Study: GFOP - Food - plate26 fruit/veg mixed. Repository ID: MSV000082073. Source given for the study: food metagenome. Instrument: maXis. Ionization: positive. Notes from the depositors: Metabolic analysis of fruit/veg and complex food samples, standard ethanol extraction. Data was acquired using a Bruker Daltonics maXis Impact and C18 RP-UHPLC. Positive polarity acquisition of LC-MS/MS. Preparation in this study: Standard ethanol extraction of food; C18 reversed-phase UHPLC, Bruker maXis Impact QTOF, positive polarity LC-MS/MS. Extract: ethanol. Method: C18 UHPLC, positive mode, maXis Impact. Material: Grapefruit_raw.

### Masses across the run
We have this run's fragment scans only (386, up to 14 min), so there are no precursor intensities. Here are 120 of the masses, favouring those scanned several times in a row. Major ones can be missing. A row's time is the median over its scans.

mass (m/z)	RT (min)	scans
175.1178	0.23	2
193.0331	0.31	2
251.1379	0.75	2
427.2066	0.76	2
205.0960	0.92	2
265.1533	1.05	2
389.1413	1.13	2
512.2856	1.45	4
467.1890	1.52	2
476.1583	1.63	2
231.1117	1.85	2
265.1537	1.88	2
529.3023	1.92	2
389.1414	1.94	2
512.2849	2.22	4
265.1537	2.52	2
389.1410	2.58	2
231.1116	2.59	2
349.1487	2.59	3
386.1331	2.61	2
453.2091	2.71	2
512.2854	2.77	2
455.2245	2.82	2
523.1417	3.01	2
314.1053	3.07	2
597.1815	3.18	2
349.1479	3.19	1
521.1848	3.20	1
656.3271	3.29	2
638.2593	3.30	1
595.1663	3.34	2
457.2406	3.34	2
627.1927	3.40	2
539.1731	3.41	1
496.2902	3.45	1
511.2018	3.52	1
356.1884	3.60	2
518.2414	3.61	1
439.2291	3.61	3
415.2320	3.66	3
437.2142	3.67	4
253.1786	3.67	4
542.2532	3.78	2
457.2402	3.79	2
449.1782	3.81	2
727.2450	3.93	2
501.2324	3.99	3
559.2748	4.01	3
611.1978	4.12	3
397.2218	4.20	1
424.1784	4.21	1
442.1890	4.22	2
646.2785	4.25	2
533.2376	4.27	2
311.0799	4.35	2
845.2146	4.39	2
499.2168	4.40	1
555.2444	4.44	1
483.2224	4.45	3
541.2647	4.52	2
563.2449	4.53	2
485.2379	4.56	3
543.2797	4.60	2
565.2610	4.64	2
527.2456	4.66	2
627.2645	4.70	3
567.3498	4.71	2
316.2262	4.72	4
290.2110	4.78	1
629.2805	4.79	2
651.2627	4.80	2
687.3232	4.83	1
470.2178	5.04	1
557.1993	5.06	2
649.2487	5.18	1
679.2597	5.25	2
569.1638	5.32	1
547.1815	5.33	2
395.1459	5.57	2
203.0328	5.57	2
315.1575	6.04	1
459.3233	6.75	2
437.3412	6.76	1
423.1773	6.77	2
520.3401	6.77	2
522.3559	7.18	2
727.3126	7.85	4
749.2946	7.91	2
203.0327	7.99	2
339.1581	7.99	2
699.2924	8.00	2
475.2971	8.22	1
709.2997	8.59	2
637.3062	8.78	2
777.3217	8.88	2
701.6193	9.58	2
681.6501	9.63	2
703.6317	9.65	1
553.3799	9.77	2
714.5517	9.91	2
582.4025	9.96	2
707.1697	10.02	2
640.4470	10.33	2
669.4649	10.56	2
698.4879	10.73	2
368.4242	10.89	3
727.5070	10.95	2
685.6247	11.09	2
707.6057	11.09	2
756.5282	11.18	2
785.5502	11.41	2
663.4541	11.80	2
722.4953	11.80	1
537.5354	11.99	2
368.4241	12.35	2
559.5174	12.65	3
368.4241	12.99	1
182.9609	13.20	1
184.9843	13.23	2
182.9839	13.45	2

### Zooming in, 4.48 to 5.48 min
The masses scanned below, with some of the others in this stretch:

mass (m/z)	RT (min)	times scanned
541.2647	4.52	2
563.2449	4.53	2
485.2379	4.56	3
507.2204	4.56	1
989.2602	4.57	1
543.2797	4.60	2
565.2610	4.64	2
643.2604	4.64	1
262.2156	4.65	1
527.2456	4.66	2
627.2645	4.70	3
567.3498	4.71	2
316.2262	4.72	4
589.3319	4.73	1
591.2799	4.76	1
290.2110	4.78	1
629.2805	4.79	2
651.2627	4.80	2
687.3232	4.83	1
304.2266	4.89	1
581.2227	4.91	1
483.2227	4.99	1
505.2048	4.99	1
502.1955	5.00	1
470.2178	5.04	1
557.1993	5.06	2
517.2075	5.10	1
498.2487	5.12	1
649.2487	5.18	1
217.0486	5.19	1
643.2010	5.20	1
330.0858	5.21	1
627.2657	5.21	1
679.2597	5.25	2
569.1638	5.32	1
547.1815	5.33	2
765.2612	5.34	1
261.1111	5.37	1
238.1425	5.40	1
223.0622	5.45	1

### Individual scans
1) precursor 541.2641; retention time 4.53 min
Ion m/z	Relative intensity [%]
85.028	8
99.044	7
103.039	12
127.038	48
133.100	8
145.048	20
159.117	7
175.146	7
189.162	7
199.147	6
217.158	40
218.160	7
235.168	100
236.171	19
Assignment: Ion C27H41O11+, likely [M+H]+ of C27H40O11; structure open. (p = 0.98).
Fragment ions: m/z 235.168 C15H23O2+ | m/z 217.158 C15H21O+ | m/z 199.147 C15H19+ | m/z 189.162 C14H21+ | m/z 175.146 C13H19+ | m/z 159.117 C12H15+ | m/z 145.048 C6H9O4+ | m/z 133.100 C10H13+ | m/z 127.038 C6H7O3+ | m/z 103.039 C4H7O3+ | m/z 99.044 C5H7O2+ | m/z 85.028 C4H5O2+

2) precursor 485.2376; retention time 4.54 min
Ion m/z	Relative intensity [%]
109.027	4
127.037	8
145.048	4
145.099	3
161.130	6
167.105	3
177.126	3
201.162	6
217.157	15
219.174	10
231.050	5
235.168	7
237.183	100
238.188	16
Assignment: Ion formula C24H37O10+; adduct and structure open. (p = 0.99). Likely class: Prenol lipids.
Fragment ions: m/z 237.183 C15H25O2+ | m/z 235.168 C15H23O2+ | m/z 231.050 C9H11O7+ | m/z 219.174 C15H23O+ | m/z 217.157 C15H21O+ | m/z 201.162 C15H21+ | m/z 161.130 C12H17+ | m/z 127.037 C6H7O3+

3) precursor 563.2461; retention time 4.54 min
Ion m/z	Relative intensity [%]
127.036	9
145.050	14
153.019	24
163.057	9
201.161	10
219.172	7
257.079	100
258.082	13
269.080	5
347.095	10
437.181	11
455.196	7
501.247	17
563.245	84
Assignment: Comes out with scan 1, and the two masses fit one molecule, C27H40O11, as [M+H]+ there and [M+Na]+ here. So this ion is probably C27H40NaO11+.
Fragment ions: m/z 563.245 C27H40NaO11+ (precursor) | m/z 501.247 C26H38NaO8+ (CH2O3 lost) | m/z 455.196 C24H32NaO7+ | m/z 437.181 C22H29O9+ | m/z 269.080 C16H13O4+ | m/z 153.019 C7H5O4+ | m/z 145.050 C6H9O4+

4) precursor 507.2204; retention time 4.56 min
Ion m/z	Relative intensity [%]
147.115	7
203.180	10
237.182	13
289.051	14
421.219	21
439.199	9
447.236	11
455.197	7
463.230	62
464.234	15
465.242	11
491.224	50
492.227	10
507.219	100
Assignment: Ion C24H36NaO10+, likely [M+Na]+ of C24H36O10; structure open. (p = 0.80).
Fragment ions: m/z 507.219 C24H36NaO10+ (precursor) | m/z 463.230 C23H36NaO8+ (CO2 lost) | m/z 203.180 C15H23+

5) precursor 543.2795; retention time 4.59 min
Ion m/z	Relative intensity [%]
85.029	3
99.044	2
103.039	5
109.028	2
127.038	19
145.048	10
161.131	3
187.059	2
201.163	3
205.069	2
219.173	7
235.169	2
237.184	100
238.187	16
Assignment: Ion formula C27H43O11+; adduct and structure open. (p = 0.98).
Fragment ions: m/z 237.184 C15H25O2+ | m/z 219.173 C15H23O+ | m/z 145.048 C6H9O4+ | m/z 127.038 C6H7O3+ | m/z 103.039 C4H7O3+

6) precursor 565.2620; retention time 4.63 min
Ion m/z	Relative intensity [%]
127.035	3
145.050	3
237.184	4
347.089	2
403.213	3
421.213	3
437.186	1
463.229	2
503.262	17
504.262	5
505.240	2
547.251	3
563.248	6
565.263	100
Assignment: Ion C27H42NaO11+, likely [M+Na]+ of C27H42O11; structure open. This ion alone may not settle the call. (p = 0.87).
Fragment ions: m/z 565.263 C27H42NaO11+ (precursor) | m/z 547.251 C27H40NaO10+ (H2O lost) | m/z 503.262 C26H40NaO8+ (CH2O3 lost) | m/z 421.213 C21H34NaO7+ | m/z 237.184 C15H25O2+ | m/z 145.050 C6H9O4+ | m/z 127.035 C4H8NaO3+

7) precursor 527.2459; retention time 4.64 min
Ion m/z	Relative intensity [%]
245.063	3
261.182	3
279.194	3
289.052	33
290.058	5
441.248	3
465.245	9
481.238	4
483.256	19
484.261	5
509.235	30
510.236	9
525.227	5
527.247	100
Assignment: Ion formula C24H40NaO11+; adduct and structure open. (p = 0.93).
Fragment ions: m/z 527.247 C24H40NaO11+ (precursor) | m/z 509.235 C24H38NaO10+ (H2O lost) | m/z 483.256 C23H40NaO9+ (CO2 lost) | m/z 481.238 C23H38NaO9+ (CH2O2 lost) | m/z 465.245 C23H38NaO8+ (CH2O3 lost)

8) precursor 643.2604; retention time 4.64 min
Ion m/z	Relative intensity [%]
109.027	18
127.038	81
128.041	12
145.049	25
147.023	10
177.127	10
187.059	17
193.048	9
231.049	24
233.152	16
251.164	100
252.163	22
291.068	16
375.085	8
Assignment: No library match. No confident formula.

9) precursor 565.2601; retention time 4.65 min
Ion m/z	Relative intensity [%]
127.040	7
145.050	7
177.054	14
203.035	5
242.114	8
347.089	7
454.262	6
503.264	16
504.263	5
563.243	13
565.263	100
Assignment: Ion C27H42NaO11+, likely [M+Na]+ of C27H42O11; structure open. This ion alone may not settle the call. (p = 0.88).
Fragment ions: m/z 565.263 C27H42NaO11+ (precursor) | m/z 503.264 C26H40NaO8+ (CH2O3 lost) | m/z 177.054 C10H9O3+ | m/z 145.050 C6H9O4+

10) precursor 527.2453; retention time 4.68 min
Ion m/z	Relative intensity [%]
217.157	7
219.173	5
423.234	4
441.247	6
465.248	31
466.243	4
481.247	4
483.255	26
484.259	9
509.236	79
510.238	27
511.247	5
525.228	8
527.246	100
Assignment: Ion C24H40NaO11+, likely [M+Na]+ of C24H40O11; structure open. (p = 0.80).
Fragment ions: m/z 527.246 C24H40NaO11+ (precursor) | m/z 509.236 C24H38NaO10+ (H2O lost) | m/z 483.255 C23H40NaO9+ (CO2 lost) | m/z 465.248 C23H38NaO8+ (CH2O3 lost) | m/z 219.173 C15H23O+

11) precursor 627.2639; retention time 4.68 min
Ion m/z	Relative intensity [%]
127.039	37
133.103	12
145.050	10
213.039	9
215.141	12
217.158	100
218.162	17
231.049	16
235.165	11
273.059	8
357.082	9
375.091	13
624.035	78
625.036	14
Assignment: Ion C30H43O14+, likely [M+H]+ of C30H42O14; structure open. (p = 0.77).
Fragment ions: m/z 375.091 C15H19O11+ | m/z 357.082 C15H17O10+ | m/z 273.059 C11H13O8+ | m/z 235.165 C15H23O2+ | m/z 231.049 C9H11O7+ | m/z 217.158 C15H21O+ | m/z 215.141 C15H19O+ | m/z 213.039 C9H9O6+ | m/z 145.050 C6H9O4+ | m/z 127.039 C6H7O3+

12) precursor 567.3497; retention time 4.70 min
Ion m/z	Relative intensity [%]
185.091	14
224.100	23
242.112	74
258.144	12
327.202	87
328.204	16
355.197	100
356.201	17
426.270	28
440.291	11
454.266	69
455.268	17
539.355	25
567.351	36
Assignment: Ion C27H47N6O7+, likely [M+H]+ of C27H46N6O7; structure open. (p = 1.00). Likely class: Carboxylic acids and derivatives.
Fragment ions: m/z 567.351 C27H47N6O7+ (precursor) | m/z 539.355 C26H47N6O6+ (CO lost) | m/z 440.291 C26H38N3O3+ | m/z 355.197 C16H27N4O5+ | m/z 258.144 C11H20N3O4+ | m/z 242.112 C10H16N3O4+ | m/z 224.100 C10H14N3O3+ | m/z 185.091 C8H13N2O3+
Ranked candidates for C27H46N6O7 [M+H]+: 0.09 Cyclo(glycylleucylvalylleucylprolylseryl), CC(C)CC1N=C(O)C(C(C)C)N=C(O)C(CC(C)C)N=C(O)CN=C(O)C(CO)N=C(O)C2CCCN2C1=O | 0.06 CCC(C)C1NC(=O)CNC(=O)C(CO)NC(=O)C2CCCN2C(=O)C(C(C)CC)NC(=O)C(C(C)C)NC1=O (in silico) | 0.85 something else

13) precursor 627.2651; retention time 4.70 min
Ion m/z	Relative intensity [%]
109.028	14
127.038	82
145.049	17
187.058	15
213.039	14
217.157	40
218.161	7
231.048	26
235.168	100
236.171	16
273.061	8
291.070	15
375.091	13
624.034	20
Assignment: Ion C30H43O14+, likely [M+H]+ of C30H42O14; structure open. (p = 0.79).
Fragment ions: m/z 375.091 C15H19O11+ | m/z 291.070 C11H15O9+ | m/z 273.061 C11H13O8+ | m/z 235.168 C15H23O2+ | m/z 231.048 C9H11O7+ | m/z 217.157 C15H21O+ | m/z 213.039 C9H9O6+ | m/z 187.058 C8H11O5+ | m/z 145.049 C6H9O4+ | m/z 127.038 C6H7O3+ | m/z 109.028 C6H5O2+

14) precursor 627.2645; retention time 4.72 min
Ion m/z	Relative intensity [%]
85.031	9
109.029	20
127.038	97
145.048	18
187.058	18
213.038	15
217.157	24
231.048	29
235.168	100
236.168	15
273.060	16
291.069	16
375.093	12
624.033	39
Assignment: Ion C30H43O14+, likely [M+H]+ of C30H42O14; structure open. (p = 0.79).
Fragment ions: m/z 375.093 C15H19O11+ | m/z 291.069 C11H15O9+ | m/z 273.060 C11H13O8+ | m/z 235.168 C15H23O2+ | m/z 231.048 C9H11O7+ | m/z 217.157 C15H21O+ | m/z 213.038 C9H9O6+ | m/z 187.058 C8H11O5+ | m/z 145.048 C6H9O4+ | m/z 127.038 C6H7O3+ | m/z 109.029 C6H5O2+

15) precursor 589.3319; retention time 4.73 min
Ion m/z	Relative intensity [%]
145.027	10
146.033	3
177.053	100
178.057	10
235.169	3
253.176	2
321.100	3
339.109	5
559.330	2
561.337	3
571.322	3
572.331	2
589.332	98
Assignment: Appears at about the same time as scan 12, and together they fit one molecule, C27H46N6O7, as [M+H]+ there and [M+Na]+ here. The ion is then C27H46N6NaO7+.
Fragment ions: m/z 589.332 C27H46N6NaO7+ (precursor) | m/z 177.053 C10H9O3+ | m/z 145.027 C9H5O2+

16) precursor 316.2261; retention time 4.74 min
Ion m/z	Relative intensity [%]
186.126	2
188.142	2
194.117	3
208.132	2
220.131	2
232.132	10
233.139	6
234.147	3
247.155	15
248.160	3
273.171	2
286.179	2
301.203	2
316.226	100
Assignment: Ion formula C20H30NO2+; adduct and structure open. (p = 0.98).
Fragment ions: m/z 316.226 C20H30NO2+ (precursor) | m/z 286.179 C18H24NO2+ (C2H6 lost) | m/z 234.147 C14H20NO2+ (C6H10 lost) | m/z 232.132 C14H18NO2+ (C6H12 lost) | m/z 220.131 C13H18NO2+ (C7H12 lost) | m/z 208.132 C12H18NO2+ | m/z 194.117 C11H16NO2+ | m/z 188.142 C13H18N+ | m/z 186.126 C13H16N+

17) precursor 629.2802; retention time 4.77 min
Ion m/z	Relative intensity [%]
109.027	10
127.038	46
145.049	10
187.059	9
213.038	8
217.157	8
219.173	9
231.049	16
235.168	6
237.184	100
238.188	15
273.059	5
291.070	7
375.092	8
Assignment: Ion C30H45O14+, likely [M+H]+ of C30H44O14; structure open. (p = 0.83).
Fragment ions: m/z 375.092 C15H19O11+ | m/z 291.070 C11H15O9+ | m/z 273.059 C11H13O8+ | m/z 237.184 C15H25O2+ | m/z 235.168 C15H23O2+ | m/z 231.049 C9H11O7+ | m/z 219.173 C15H23O+ | m/z 217.157 C15H21O+ | m/z 213.038 C9H9O6+ | m/z 187.059 C8H11O5+ | m/z 145.049 C6H9O4+ | m/z 127.038 C6H7O3+ | m/z 109.027 C6H5O2+

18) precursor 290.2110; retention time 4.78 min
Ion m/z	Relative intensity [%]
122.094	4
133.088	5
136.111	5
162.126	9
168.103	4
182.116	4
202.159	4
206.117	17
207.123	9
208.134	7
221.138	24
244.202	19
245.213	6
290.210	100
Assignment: Ion formula probably C18H28NO2+. (p = 0.85).
Fragment ions: m/z 290.210 C18H28NO2+ (precursor) | m/z 244.202 C17H26N+ (CH2O2 lost) | m/z 206.117 C12H16NO2+ (C6H12 lost) | m/z 202.159 C14H20N+ (C4H8O2 lost) | m/z 182.116 C10H16NO2+ | m/z 162.126 C11H16N+ | m/z 136.111 C9H14N+ | m/z 122.094 C8H12N+

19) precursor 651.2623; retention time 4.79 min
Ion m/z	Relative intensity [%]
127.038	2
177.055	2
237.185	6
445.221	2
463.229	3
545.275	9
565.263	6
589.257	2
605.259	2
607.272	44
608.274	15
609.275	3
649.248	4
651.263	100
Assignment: Elutes with scan 17, and the two masses fit one molecule, C30H44O14, as [M+H]+ there and [M+Na]+ here. That would make the ion C30H44NaO14+.
Fragment ions: m/z 651.263 C30H44NaO14+ (precursor) | m/z 607.272 C29H44NaO12+ (CO2 lost) | m/z 605.259 C29H42NaO12+ (CH2O2 lost) | m/z 589.257 C29H42NaO11+ (CH2O3 lost) | m/z 545.275 C28H42NaO9+ | m/z 237.185 C15H25O2+ | m/z 177.055 C10H9O3+ | m/z 127.038 C6H7O3+

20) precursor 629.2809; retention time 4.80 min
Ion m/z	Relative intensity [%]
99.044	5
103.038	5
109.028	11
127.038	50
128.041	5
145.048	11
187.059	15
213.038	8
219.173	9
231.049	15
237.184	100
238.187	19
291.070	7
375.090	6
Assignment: Ion C30H45O14+, likely [M+H]+ of C30H44O14; structure open. (p = 0.83).
Fragment ions: m/z 375.090 C15H19O11+ | m/z 291.070 C11H15O9+ | m/z 237.184 C15H25O2+ | m/z 231.049 C9H11O7+ | m/z 219.173 C15H23O+ | m/z 213.038 C9H9O6+ | m/z 187.059 C8H11O5+ | m/z 145.048 C6H9O4+ | m/z 127.038 C6H7O3+ | m/z 109.028 C6H5O2+ | m/z 103.038 C4H7O3+ | m/z 99.044 C5H7O2+

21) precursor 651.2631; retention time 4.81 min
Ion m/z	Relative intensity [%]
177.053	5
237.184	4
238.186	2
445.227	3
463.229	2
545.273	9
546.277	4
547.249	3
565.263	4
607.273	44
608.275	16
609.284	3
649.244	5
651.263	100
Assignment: Appears at about the same time as scan 17, and the two masses fit one molecule, C30H44O14, as [M+H]+ there and [M+Na]+ here. So this ion is probably C30H44NaO14+.
Fragment ions: m/z 651.263 C30H44NaO14+ (precursor) | m/z 607.273 C29H44NaO12+ (CO2 lost) | m/z 545.273 C28H42NaO9+ | m/z 237.184 C15H25O2+

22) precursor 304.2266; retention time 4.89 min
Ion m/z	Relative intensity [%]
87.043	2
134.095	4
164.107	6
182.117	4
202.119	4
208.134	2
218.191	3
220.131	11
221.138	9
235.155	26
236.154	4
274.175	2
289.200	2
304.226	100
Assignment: Ion formula C19H30NO2+; adduct and structure open. (p = 0.93).
Fragment ions: m/z 304.226 C19H30NO2+ (precursor) | m/z 220.131 C13H18NO2+ (C6H12 lost) | m/z 218.191 C15H24N+ (C4H6O2 lost) | m/z 208.134 C12H18NO2+ (C7H12 lost) | m/z 202.119 C13H16NO+ | m/z 182.117 C10H16NO2+ | m/z 164.107 C10H14NO+ | m/z 134.095 C9H12N+ | m/z 87.043 C4H7O2+

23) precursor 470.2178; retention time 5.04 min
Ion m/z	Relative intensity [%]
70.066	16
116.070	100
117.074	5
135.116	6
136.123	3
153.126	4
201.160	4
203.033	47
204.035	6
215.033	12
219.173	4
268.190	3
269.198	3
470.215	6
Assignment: Ion C26H32NO7+, likely [M+H]+ of C26H31NO7; structure open. (p = 0.73).
Fragment ions: m/z 470.215 C26H32NO7+ (precursor) | m/z 219.173 C15H23O+ | m/z 215.033 C12H7O4+ | m/z 203.033 C11H7O4+ | m/z 153.126 C10H17O+ | m/z 135.116 C10H15+ | m/z 116.070 C5H10NO2+ | m/z 70.066 C4H8N+

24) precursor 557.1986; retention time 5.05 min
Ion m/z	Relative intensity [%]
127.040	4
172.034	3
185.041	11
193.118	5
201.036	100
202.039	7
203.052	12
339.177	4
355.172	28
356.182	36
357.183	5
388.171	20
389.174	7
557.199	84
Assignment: Ion formula probably C27H34NaO11+. (p = 0.62).
Fragment ions: m/z 557.199 C27H34NaO11+ (precursor) | m/z 193.118 C10H18NaO2+ | m/z 185.041 C6H10NaO5+
Ranked candidates for C27H34O11 [M+Na]+: 0.11 CC(=CCOc1c2ccoc2cc2oc(=O)ccc12)CCC(OC1OC(CO)C(O)C(O)C1O)C(C)(C)O | 0.89 something else

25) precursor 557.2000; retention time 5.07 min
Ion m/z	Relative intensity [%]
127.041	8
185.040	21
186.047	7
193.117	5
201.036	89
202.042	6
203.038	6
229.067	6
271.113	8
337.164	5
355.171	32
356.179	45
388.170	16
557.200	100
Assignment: Ion formula probably C27H34NaO11+. (p = 0.62).
Fragment ions: m/z 557.200 C27H34NaO11+ (precursor) | m/z 193.117 C10H18NaO2+ | m/z 185.040 C6H10NaO5+
Ranked candidates for C27H34O11 [M+Na]+: 0.11 CC(=CCOc1c2ccoc2cc2oc(=O)ccc12)CCC(OC1OC(CO)C(O)C(O)C1O)C(C)(C)O | 0.89 something else

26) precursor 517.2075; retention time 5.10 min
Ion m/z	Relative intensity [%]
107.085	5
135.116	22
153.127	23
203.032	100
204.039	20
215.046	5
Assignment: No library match. Formula candidates: C27H33O10+, score 0.33.

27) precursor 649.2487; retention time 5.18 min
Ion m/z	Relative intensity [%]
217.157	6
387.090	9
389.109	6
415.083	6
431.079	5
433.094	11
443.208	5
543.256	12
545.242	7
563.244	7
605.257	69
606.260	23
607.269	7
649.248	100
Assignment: Ion formula probably C30H42NaO14+. This ion alone may not settle the call. (p = 0.68).
Fragment ions: m/z 649.248 C30H42NaO14+ (precursor) | m/z 605.257 C29H42NaO12+ (CO2 lost) | m/z 543.256 C28H40NaO9+ | m/z 389.109 C16H21O11+

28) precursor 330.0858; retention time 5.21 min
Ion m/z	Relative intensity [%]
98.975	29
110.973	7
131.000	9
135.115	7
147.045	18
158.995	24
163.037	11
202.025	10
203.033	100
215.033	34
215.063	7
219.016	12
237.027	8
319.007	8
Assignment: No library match. No confident formula.

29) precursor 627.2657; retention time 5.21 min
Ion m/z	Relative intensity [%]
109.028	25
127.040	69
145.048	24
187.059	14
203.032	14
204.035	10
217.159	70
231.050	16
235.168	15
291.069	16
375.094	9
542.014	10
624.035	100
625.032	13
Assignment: Ion formula probably C30H43O14+. (p = 0.73).
Fragment ions: m/z 375.094 C15H19O11+ | m/z 291.069 C11H15O9+ | m/z 235.168 C15H23O2+ | m/z 231.050 C9H11O7+ | m/z 217.159 C15H21O+ | m/z 203.032 C11H7O4+ | m/z 187.059 C8H11O5+ | m/z 145.048 C6H9O4+ | m/z 127.040 C6H7O3+ | m/z 109.028 C6H5O2+

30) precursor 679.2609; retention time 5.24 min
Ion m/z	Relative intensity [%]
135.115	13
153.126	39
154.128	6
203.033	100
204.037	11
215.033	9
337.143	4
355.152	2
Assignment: Ion formula C33H43O15+; adduct and structure open. (p = 0.94).
Fragment ions: m/z 337.143 C21H21O4+ | m/z 215.033 C12H7O4+ | m/z 203.033 C11H7O4+ | m/z 153.126 C10H17O+ | m/z 135.115 C10H15+
Ranked candidates for C33H42O15 [M+H]+: 0.14 CC(=CCOc1c2ccoc2cc2oc(=O)ccc12)CCC(OC1OC(COC(=O)CC(C)(O)CC(=O)O)C(O)C(O)C1O)C(C)(C)O | 0.07 CC(=CCOc1c2ccoc2cc2oc(=O)ccc12)CCC(OC(=O)CC(C)(O)CC(=O)OC1OC(CO)C(O)C(O)C1O)C(C)(C)O (in silico) | 0.03 CC(=CCOc1c2ccoc2cc2oc(=O)ccc12)CCC(OC(=O)CC(C)(CC(=O)O)OC1OC(CO)C(O)C(O)C1O)C(C)(C)O (in silico) | 0.76 something else

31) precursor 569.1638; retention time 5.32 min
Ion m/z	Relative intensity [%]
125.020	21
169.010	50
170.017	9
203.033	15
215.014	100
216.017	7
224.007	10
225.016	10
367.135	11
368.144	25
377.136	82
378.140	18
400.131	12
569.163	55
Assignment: [M+Na]+ of C27H30O12; best candidate, uncertain: CC(=CCOc1c2ccoc2cc2oc(=O)ccc12)CCC(OC(=O)CC(O)(CC(=O)O)C(=O)O)C(C)(C)O. This ion alone may not settle the call. (p = 0.58).
Fragment ions: m/z 569.163 C27H30NaO12+ (precursor) | m/z 215.014 C6H8NaO7+ | m/z 203.033 C11H7O4+ | m/z 169.010 C5H6NaO5+ | m/z 125.020 C4H6NaO3+

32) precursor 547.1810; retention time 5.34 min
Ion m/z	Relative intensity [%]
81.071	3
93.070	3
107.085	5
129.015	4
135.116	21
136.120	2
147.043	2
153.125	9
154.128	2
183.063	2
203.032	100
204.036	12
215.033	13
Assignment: Appears at about the same time as scan 31, and the two masses fit one molecule, C27H30O12, as [M+Na]+ there and [M+H]+ here. [M+H]+ of C27H30O12; best candidate, uncertain: CC(=CCOc1c2ccoc2cc2oc(=O)ccc12)CCC(OC(=O)CC(O)(CC(=O)O)C(=O)O)C(C)(C)O. (p = 0.64).
Fragment ions: m/z 215.033 C12H7O4+ | m/z 203.032 C11H7O4+ | m/z 153.125 C10H17O+ | m/z 135.116 C10H15+ | m/z 107.085 C8H11+
Ranked candidates for C27H30O12 [M+H]+: 0.64 CC(=CCOc1c2ccoc2cc2oc(=O)ccc12)CCC(OC(=O)CC(O)(CC(=O)O)C(=O)O)C(C)(C)O | 0.36 something else

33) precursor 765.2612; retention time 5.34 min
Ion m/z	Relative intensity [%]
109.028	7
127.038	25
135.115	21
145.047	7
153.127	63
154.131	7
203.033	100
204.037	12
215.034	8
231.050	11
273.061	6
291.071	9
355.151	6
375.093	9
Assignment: Ion formula probably C36H45O18+. (p = 0.54).
Fragment ions: m/z 375.093 C15H19O11+ | m/z 355.151 C21H23O5+ | m/z 291.071 C11H15O9+ | m/z 273.061 C11H13O8+ | m/z 231.050 C9H11O7+ | m/z 215.034 C12H7O4+ | m/z 203.033 C11H7O4+ | m/z 153.127 C10H17O+ | m/z 135.115 C10H15+ | m/z 127.038 C6H7O3+ | m/z 109.028 C6H5O2+

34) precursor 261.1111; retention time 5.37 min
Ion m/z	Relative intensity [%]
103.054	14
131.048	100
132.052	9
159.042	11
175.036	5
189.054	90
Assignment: Ion C15H17O4+, likely [M+H]+ of C15H16O4; structure open. (p = 0.74). Likely class: Coumarins and derivatives.
Fragment ions: m/z 189.054 C11H9O3+ (C4H8O lost) | m/z 175.036 C10H7O3+ (C5H10O lost) | m/z 159.042 C10H7O2+ | m/z 131.048 C9H7O+ | m/z 103.054 C8H7+
Ranked candidates: 0.13 Meranzin, COc1ccc2ccc(=O)oc2c1CC(O)C(C)(C)O as [M+H-H2O]+ | 0.09 Isomeranzin, COc1ccc2ccc(=O)oc2c1CC(=O)C(C)C as [M+H]+ | 0.08 Meranzin, COc1ccc2ccc(=O)oc2c1CC1OC1(C)C as [M+H]+ | 0.70 something else

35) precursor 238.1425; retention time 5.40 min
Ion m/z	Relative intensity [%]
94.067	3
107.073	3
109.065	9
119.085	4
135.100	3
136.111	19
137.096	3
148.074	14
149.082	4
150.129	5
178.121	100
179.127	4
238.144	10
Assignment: Ion C13H20NO3+, likely [M+H]+ of C13H19NO3; structure open. (p = 0.86).
Fragment ions: m/z 238.144 C13H20NO3+ (precursor) | m/z 178.121 C11H16NO+ (C2H4O2 lost) | m/z 148.074 C9H10NO+ (C4H10O2 lost) | m/z 136.111 C9H14N+ | m/z 119.085 C9H11+ | m/z 109.065 C7H9O+

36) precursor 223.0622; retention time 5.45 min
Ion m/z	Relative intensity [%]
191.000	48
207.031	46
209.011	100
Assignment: Probably not a sample metabolite as such: iron adduct ion, FeC7H19O4+. (p = 0.79)

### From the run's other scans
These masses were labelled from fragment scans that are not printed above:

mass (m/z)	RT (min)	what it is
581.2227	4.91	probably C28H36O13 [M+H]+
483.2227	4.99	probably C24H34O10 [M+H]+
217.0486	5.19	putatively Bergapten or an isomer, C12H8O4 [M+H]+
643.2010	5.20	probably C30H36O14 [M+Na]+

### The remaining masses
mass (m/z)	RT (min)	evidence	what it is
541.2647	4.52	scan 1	probably C27H40O11 [M+H]+
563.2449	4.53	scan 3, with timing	probably [M+Na]+ of the molecule that gives 541.2647 (C27H40O11)
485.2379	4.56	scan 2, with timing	probably [M+H]+ of the molecule that gives 507.2204 (C24H36O10)
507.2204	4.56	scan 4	probably C24H36O10 [M+Na]+
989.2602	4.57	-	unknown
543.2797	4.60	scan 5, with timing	probably [M+H]+ of the molecule that gives 565.2610 (C27H42O11)
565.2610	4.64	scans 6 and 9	probably C27H42O11 [M+Na]+
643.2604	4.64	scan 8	unknown
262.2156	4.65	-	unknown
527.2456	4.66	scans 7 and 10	probably C24H40O11 [M+Na]+
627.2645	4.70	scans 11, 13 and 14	probably C30H42O14 [M+H]+
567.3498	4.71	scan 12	probably C27H46N6O7 [M+H]+
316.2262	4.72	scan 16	C20H30NO2+
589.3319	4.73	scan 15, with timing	probably [M+Na]+ of the molecule that gives 567.3498 (C27H46N6O7)
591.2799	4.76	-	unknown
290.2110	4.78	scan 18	tentatively C18H28NO2+
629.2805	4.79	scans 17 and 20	probably C30H44O14 [M+H]+
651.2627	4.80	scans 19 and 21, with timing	probably [M+Na]+ of the molecule that gives 629.2805 (C30H44O14)
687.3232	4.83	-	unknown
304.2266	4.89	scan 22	C19H30NO2+
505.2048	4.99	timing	probably [M+Na]+ of the molecule that gives 483.2227 (C24H34O10)
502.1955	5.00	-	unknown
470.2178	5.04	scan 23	probably C26H31NO7 [M+H]+
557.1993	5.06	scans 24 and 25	tentatively C27H34NaO11+
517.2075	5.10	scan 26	unknown
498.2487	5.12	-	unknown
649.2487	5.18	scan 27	tentatively C30H42NaO14+
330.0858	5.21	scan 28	unknown
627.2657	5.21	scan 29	tentatively C30H43O14+
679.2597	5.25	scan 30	C33H43O15+
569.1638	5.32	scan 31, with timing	probably [M+Na]+ of the molecule that gives 547.1815 (C27H30O12)
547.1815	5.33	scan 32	tentatively CC(=CCOc1c2ccoc2cc2oc(=O)ccc12)CCC(OC(=O)CC(O)(CC(=O)O)C(=O)O)C(C)(C)O, C27H30O12 [M+H]+
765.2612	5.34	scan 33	tentatively C36H45O18+
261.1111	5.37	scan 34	probably C15H16O4 [M+H]+
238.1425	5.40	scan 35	probably C13H19NO3 [M+H]+
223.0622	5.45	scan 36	probably an iron adduct ion

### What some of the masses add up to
- At 4.52 min, 2 masses probably come from one molecule, C27H40O11: 541.2647 [M+H]+ and 563.2449 [M+Na]+.
- At 4.56 min, 2 masses probably come from one molecule, C24H36O10: 507.2204 [M+Na]+ and 485.2379 [M+H]+.
- At 4.64 min, 2 masses probably come from one molecule, C27H42O11: 565.2610 [M+Na]+ and 543.2797 [M+H]+.
- At 4.71 min, 2 masses probably come from one molecule, C27H46N6O7: 567.3498 [M+H]+ and 589.3319 [M+Na]+.
- At 4.79 min, 2 masses probably come from one molecule, C30H44O14: 629.2805 [M+H]+ and 651.2627 [M+Na]+.
- At 4.99 min, 2 masses probably come from one molecule, C24H34O10: 483.2227 [M+H]+ and 505.2048 [M+Na]+.
- At 5.33 min, 2 masses probably come from one molecule, tentatively CC(=CCOc1c2ccoc2cc2oc(=O)ccc12)CCC(OC(=O)CC(O)(CC(=O)O)C(=O)O)C(C)(C)O (C27H30O12): 547.1815 [M+H]+ and 569.1638 [M+Na]+.